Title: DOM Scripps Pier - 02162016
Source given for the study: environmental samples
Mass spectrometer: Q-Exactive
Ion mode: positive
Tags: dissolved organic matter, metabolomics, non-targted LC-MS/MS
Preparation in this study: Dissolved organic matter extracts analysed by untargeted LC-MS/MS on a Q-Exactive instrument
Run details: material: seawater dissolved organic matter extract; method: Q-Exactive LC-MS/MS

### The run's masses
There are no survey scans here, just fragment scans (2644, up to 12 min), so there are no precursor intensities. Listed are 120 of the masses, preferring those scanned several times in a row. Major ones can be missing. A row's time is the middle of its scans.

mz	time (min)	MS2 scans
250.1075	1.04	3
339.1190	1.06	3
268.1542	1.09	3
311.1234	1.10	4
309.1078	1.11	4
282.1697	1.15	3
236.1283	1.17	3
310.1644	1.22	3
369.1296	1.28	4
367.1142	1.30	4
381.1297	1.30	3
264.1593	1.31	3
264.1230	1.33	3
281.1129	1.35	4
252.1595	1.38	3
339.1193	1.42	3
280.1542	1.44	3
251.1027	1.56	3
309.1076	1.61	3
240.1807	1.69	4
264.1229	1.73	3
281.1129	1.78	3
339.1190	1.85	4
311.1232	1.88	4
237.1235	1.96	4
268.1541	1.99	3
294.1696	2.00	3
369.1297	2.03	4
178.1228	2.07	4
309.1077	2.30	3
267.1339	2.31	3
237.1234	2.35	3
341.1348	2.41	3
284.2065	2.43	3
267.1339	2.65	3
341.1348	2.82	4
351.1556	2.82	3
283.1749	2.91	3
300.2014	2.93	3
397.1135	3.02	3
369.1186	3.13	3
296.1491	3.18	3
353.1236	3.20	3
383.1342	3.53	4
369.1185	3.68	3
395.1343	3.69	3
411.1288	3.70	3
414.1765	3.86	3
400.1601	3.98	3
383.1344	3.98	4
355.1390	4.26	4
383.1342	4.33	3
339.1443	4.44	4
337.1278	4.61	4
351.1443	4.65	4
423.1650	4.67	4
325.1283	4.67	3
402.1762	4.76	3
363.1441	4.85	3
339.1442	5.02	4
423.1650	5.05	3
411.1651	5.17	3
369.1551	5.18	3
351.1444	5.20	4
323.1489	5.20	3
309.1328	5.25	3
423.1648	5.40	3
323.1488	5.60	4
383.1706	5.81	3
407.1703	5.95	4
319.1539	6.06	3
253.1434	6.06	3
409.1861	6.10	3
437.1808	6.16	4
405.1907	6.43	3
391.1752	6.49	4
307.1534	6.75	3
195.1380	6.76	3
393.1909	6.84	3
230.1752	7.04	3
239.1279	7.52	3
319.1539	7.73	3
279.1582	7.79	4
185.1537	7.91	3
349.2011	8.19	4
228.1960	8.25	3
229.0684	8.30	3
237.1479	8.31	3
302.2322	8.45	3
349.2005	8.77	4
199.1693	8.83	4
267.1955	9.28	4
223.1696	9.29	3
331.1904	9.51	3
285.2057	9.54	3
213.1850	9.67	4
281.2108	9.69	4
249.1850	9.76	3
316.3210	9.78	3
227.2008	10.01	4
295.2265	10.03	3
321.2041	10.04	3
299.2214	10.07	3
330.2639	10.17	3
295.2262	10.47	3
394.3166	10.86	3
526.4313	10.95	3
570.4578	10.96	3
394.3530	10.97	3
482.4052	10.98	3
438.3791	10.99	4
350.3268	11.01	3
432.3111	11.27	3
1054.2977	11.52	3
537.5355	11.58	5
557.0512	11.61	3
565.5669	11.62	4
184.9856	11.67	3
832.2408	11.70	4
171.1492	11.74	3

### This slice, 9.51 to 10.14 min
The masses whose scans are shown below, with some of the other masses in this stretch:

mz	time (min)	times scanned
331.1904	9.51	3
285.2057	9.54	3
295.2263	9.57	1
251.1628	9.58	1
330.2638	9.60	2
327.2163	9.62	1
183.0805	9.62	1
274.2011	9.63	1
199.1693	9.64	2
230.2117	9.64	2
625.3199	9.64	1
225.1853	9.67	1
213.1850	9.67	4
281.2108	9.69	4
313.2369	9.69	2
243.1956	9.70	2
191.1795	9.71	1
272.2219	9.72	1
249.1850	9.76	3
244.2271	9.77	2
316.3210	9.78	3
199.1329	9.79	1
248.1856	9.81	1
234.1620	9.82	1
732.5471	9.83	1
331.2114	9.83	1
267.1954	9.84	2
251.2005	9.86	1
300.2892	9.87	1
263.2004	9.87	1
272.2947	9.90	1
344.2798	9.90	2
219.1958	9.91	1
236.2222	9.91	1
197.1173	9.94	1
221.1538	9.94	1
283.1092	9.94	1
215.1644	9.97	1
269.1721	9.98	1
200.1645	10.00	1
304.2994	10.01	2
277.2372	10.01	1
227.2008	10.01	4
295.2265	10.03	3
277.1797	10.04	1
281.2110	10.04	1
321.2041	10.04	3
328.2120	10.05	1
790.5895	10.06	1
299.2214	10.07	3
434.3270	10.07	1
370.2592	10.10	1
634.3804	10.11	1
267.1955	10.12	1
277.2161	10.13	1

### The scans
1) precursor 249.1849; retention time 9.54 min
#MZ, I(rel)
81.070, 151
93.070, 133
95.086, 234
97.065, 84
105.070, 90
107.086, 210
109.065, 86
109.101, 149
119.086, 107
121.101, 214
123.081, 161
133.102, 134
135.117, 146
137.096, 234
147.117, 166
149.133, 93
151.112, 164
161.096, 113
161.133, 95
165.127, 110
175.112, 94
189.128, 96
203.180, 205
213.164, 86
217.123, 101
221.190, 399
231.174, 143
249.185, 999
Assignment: Ion formula C16H25O2+; adduct and structure open. Estimated probability 1.00.

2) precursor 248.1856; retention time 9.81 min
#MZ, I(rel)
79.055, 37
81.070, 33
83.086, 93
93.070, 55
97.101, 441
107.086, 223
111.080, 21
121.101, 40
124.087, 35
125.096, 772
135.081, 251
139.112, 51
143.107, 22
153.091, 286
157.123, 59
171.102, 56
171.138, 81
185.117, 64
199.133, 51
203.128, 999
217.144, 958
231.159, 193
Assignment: Neutral losses: NH3 to 231.159, CH5N to 217.144, C2H7N to 203.128. [M+NH4]+ of C12H22O4; a weak lead is 9-O-ethyl 1-O-methyl nonanedioate, CCOC(=O)CCCCCCCC(=O)OC or something close to it. Estimated probability 0.50.
Ranked candidates for C12H22O4 [M+NH4]+: 9-O-ethyl 1-O-methyl nonanedioate, CCOC(=O)CCCCCCCC(=O)OC: 0.22; 10-ethoxy-10-oxodecanoic acid, CCOC(=O)CCCCCCCCC(=O)O: 0.05; something else: 0.73

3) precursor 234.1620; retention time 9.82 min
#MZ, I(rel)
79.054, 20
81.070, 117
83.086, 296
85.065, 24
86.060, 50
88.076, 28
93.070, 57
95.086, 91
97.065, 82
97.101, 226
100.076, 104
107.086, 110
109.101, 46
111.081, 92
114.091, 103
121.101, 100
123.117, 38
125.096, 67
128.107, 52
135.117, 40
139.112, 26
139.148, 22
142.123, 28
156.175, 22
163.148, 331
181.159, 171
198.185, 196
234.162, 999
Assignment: Neutral losses: HCl to 198.185. Tentative composition C12H25ClNO+. Estimated probability 0.79.

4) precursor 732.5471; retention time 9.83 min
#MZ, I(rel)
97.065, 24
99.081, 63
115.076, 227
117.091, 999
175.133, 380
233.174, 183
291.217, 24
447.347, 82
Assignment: [M+NH4]+ of C36H74O13, probably PPG (12), CC(O)COC(C)COC(C)COC(C)COC(C)COC(C)COC(C)COC(C)COC(C)COC(C)COC(C)COC(C)CO. Estimated probability 0.89. Likely class: Organooxygen compounds.
Ranked candidates for C36H74O13 [M+NH4]+: PPG (12), CC(O)COC(C)COC(C)COC(C)COC(C)COC(C)COC(C)COC(C)COC(C)COC(C)COC(C)COC(C)CO: 0.89; something else: 0.11

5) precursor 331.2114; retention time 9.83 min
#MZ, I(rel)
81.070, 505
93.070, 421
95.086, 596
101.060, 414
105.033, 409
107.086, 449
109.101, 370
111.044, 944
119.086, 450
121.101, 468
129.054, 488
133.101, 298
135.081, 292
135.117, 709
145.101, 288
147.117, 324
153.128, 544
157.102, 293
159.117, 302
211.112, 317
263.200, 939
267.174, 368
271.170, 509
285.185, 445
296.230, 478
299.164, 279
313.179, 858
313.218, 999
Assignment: C17H31O6+; most likely C17H30O6 as [M+H]+. No structure assigned. Estimated probability 0.93.

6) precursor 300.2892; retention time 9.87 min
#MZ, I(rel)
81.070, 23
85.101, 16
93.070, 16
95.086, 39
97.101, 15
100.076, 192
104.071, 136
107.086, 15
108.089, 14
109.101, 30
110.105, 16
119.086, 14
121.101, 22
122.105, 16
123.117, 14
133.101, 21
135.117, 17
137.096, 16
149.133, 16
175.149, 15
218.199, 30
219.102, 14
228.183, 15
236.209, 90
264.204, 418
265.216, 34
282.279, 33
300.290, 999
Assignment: Tentative composition C18H38NO2+. A better scan would help confirm this.

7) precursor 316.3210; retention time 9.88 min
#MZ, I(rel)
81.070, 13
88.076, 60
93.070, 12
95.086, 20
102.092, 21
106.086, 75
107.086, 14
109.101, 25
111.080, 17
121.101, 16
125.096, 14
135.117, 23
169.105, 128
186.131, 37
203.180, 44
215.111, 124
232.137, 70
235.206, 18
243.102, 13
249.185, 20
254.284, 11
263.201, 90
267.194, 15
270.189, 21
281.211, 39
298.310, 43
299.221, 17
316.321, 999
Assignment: Neutral losses: H2O to 298.310. Ion formula C19H42NO2+; adduct and structure open.

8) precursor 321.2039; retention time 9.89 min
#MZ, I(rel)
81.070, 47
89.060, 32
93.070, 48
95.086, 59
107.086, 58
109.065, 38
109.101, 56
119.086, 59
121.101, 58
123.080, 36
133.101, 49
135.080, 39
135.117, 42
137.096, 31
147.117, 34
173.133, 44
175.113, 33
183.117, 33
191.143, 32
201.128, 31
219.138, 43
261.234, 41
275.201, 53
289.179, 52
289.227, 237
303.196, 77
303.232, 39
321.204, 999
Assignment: Ion formula C17H30NaO4+; adduct and structure open. Another ion of the same compound would help confirm this. Estimated probability 0.98.

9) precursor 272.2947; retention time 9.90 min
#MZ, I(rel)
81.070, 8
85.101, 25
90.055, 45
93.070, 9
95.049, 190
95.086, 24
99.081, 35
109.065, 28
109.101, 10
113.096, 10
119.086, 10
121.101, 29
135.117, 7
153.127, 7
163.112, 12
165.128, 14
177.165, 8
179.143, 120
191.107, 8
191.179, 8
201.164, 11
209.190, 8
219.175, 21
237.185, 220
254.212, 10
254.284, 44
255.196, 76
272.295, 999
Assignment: Neutral losses: H2O to 254.284. Tentative composition C17H38NO+. The call may need more than this one scan.

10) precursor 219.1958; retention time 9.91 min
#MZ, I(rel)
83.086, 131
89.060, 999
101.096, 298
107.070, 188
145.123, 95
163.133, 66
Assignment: [M+H]+ of C12H26O3, probably 1-[2-(2-butoxyethoxy)ethoxy]butane, CCCCOCCOCCOCCCC. Estimated probability 0.72.
Ranked candidates for C12H26O3 [M+H]+: 1-[2-(2-butoxyethoxy)ethoxy]butane, CCCCOCCOCCOCCCC: 0.72; something else: 0.28

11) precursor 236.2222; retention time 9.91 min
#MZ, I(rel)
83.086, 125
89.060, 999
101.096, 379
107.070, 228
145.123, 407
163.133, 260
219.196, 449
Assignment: Comes out with scan 10, and together they fit one molecule, C12H26O3, as [M+H]+ there and [M+NH4]+ here. Neutral losses: NH3 to 219.196. [M+NH4]+ of C12H26O3, probably 1-[2-(2-butoxyethoxy)ethoxy]butane, CCCCOCCOCCOCCCC. Estimated probability 0.80.
Ranked candidates for C12H26O3 [M+NH4]+: 1-[2-(2-butoxyethoxy)ethoxy]butane, CCCCOCCOCCOCCCC: 0.80; something else: 0.20

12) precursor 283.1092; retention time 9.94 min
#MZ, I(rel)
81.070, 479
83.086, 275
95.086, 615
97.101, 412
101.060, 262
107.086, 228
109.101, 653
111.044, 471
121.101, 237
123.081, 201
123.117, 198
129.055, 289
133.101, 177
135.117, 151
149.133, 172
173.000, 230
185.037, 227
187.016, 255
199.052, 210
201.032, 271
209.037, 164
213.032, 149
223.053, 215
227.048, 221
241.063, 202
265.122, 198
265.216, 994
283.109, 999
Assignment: Neutral losses: C3H6 to 241.063, C4H8 to 227.048. Small ions: 111.044 C6H7O2+, 109.101 C8H13+, 97.101 C7H13+, 95.086 C7H11+, 81.070 C6H9+.

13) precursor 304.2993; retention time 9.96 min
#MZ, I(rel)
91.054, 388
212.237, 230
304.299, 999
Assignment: Benzododecinium, CCCCCCCCCCCC[N+](C)(C)Cc1ccccc1 or a close isomer (C21H38N, [M]+). Estimated probability 0.97.

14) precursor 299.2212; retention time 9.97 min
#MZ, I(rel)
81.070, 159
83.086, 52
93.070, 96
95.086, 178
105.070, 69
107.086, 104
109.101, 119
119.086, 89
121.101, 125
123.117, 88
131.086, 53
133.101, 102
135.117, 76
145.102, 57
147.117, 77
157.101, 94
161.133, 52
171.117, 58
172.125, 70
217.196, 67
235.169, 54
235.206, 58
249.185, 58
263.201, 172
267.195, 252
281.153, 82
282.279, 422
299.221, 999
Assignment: Neutral losses: CH4O to 267.195, 2 H2O to 263.201, CH2O2 + H2O to 235.206. C17H31O4+; most likely C17H30O4 as [M+H]+. No structure assigned. A better scan would help confirm this. Estimated probability 0.70.

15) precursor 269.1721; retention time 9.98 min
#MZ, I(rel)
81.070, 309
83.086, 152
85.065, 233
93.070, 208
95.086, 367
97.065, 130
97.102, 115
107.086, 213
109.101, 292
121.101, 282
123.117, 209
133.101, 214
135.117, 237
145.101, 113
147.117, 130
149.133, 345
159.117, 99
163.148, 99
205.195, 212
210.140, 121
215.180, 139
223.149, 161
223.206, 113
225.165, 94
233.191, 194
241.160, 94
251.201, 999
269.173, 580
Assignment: Small ions: 97.102 C7H13+, 85.065 C5H9O+, 83.086 C6H11+.

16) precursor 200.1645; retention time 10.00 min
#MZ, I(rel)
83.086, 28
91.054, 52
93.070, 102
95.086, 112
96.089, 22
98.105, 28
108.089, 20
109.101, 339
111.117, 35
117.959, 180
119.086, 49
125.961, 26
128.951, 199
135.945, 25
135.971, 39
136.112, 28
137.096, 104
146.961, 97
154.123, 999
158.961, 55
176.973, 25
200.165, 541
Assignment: Neutral losses: C2H6O to 154.123, C3H9NO2 to 109.101. C11H22NO2+; most likely C11H21NO2 as [M+H]+. No structure assigned. Estimated probability 0.84.
Ranked candidates for C11H21NO2 [M+H]+: ethyl 2-[1-(aminomethyl)cyclohexyl]acetate, CCOC(=O)CC1(CN)CCCCC1: 0.16; something else: 0.84

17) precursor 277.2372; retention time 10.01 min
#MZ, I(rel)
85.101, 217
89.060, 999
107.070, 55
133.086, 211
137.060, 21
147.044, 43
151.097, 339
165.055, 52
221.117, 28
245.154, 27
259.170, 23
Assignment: [M+H]+ of C15H32O4; best candidate, uncertain: 2-[2-(2-nonoxyethoxy)ethoxy]ethanol, CCCCCCCCCOCCOCCOCCO. Estimated probability 0.60. Likely class: Organooxygen compounds.
Ranked candidates for C15H32O4 [M+H]+: 2-[2-(2-nonoxyethoxy)ethoxy]ethanol, CCCCCCCCCOCCOCCOCCO: 0.60; something else: 0.40

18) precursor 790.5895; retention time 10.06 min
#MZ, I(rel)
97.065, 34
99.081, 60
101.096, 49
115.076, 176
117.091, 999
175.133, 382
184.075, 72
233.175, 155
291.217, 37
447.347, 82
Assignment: [M+NH4]+ of C39H80O14, probably CC(O)COC(C)COC(C)COC(C)COC(C)COC(C)COC(C)COC(C)COC(C)COC(C)COC(C)COC(C)COC(C)CO. Estimated probability 0.76. Likely class: Organooxygen compounds.
Ranked candidates for C39H80O14 [M+NH4]+: CC(O)COC(C)COC(C)COC(C)COC(C)COC(C)COC(C)COC(C)COC(C)COC(C)COC(C)COC(C)COC(C)CO: 0.76; something else: 0.24

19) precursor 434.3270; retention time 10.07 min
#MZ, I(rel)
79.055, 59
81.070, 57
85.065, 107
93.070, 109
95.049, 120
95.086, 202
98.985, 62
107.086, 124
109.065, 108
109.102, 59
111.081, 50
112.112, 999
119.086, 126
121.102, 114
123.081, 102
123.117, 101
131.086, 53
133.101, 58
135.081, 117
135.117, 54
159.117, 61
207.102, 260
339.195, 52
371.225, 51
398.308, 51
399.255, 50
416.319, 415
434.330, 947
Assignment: Small ions: 119.086 C9H11+, 112.112 C7H14N+, 107.086 C8H11+, 95.086 C7H11+, 95.049 C6H7O+.

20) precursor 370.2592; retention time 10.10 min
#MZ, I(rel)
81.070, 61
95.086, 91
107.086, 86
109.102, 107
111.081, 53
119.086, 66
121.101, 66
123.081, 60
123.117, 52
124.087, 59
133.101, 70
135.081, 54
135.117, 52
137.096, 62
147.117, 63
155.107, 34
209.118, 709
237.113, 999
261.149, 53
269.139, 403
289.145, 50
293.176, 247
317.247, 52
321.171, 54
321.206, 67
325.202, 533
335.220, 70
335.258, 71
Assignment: Neutral losses: C2H7N to 325.202. Tentative composition C20H36NO5+. Estimated probability 0.58.

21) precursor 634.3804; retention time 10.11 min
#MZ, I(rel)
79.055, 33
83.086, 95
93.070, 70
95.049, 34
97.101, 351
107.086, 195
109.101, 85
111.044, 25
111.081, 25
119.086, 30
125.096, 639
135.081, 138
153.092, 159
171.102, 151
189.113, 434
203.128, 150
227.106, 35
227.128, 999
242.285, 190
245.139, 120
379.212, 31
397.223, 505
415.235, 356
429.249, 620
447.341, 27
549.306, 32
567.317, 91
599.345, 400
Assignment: Neutral losses: H2O + NH3 to 599.345. C31H56NO12+; most likely C31H52O12 as [M+NH4]+. No structure assigned. Estimated probability 0.83.

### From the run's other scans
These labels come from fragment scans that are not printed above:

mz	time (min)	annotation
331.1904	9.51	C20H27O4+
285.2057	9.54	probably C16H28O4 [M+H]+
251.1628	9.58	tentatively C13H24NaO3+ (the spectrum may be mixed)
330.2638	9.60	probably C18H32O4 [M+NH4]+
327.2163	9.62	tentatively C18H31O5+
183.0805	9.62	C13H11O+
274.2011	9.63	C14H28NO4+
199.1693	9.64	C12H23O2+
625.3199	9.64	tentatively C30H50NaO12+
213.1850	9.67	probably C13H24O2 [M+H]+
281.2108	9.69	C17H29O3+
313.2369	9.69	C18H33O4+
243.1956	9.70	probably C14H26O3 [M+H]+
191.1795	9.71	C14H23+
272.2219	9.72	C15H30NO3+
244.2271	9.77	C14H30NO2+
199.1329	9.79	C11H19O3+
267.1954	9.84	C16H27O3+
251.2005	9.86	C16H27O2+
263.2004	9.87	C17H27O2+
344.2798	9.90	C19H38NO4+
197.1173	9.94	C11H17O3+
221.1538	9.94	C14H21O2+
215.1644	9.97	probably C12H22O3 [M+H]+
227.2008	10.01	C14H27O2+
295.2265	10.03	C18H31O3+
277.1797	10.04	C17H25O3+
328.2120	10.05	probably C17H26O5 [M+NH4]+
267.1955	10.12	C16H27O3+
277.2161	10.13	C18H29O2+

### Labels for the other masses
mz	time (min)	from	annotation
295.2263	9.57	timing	probably [M+H-H2O]+ of the molecule that gives 330.2638 (C18H32O4)
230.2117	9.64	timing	probably [M+NH4]+ of the molecule that gives 213.1850 (C13H24O2)
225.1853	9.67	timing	probably [M+H-H2O]+ of the molecule that gives 243.1956 (C14H26O3)
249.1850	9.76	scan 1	C16H25O2+
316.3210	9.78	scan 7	probably C19H42NO2+
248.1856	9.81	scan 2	tentatively 9-O-ethyl 1-O-methyl nonanedioate or an isomer, C12H22O4 [M+NH4]+
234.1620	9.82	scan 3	tentatively C12H25ClNO+
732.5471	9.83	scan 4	likely PPG (12), C36H74O13 [M+NH4]+, usually a lab contaminant
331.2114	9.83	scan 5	probably C17H30O6 [M+H]+
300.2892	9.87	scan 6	tentatively C18H38NO2+
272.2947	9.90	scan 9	tentatively C17H38NO+
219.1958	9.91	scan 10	likely 1-[2-(2-butoxyethoxy)ethoxy]butane, C12H26O3 [M+H]+, usually a lab contaminant
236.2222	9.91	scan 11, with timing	probably [M+NH4]+ of the molecule that gives 219.1958 (likely 1-[2-(2-butoxyethoxy)ethoxy]butane), usually a lab contaminant
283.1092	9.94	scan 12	unassigned
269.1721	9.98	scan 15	unassigned
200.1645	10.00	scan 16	probably C11H21NO2 [M+H]+
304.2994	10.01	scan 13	Benzododecinium or an isomer, C21H38N [M]+, usually a lab contaminant
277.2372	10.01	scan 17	tentatively 2-[2-(2-nonoxyethoxy)ethoxy]ethanol, C15H32O4 [M+H]+, usually a lab contaminant
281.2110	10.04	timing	probably [M+H-H2O]+ of the molecule that gives 299.2214 (C17H30O4)
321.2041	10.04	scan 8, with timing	probably [M+Na]+ of the molecule that gives 299.2214 (C17H30O4)
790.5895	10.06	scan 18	likely CC(O)COC(C)COC(C)COC(C)COC(C)COC(C)COC(C)COC(C)COC(C)COC(C)COC(C)COC(C)COC(C)CO, C39H80O14 [M+NH4]+, usually a lab contaminant
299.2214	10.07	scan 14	probably C17H30O4 [M+H]+
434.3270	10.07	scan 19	unassigned
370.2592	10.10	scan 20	tentatively C20H36NO5+
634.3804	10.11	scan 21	probably C31H52O12 [M+NH4]+

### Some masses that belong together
- At 9.60 min, 2 masses probably come from one molecule, C18H32O4: 330.2638 [M+NH4]+ and 295.2263 [M+H-H2O]+.
- At 9.67 min, 2 masses probably come from one molecule, C13H24O2: 213.1850 [M+H]+ and 230.2117 [M+NH4]+.
- At 9.70 min, 2 masses probably come from one molecule, C14H26O3: 243.1956 [M+H]+ and 225.1853 [M+H-H2O]+.
- At 9.91 min, 2 masses probably come from one molecule, likely 1-[2-(2-butoxyethoxy)ethoxy]butane (C12H26O3), usually a lab contaminant: 219.1958 [M+H]+ and 236.2222 [M+NH4]+.
- At 10.07 min, 3 masses probably come from one molecule, C17H30O4: 299.2214 [M+H]+, 321.2041 [M+Na]+ and 281.2110 [M+H-H2O]+.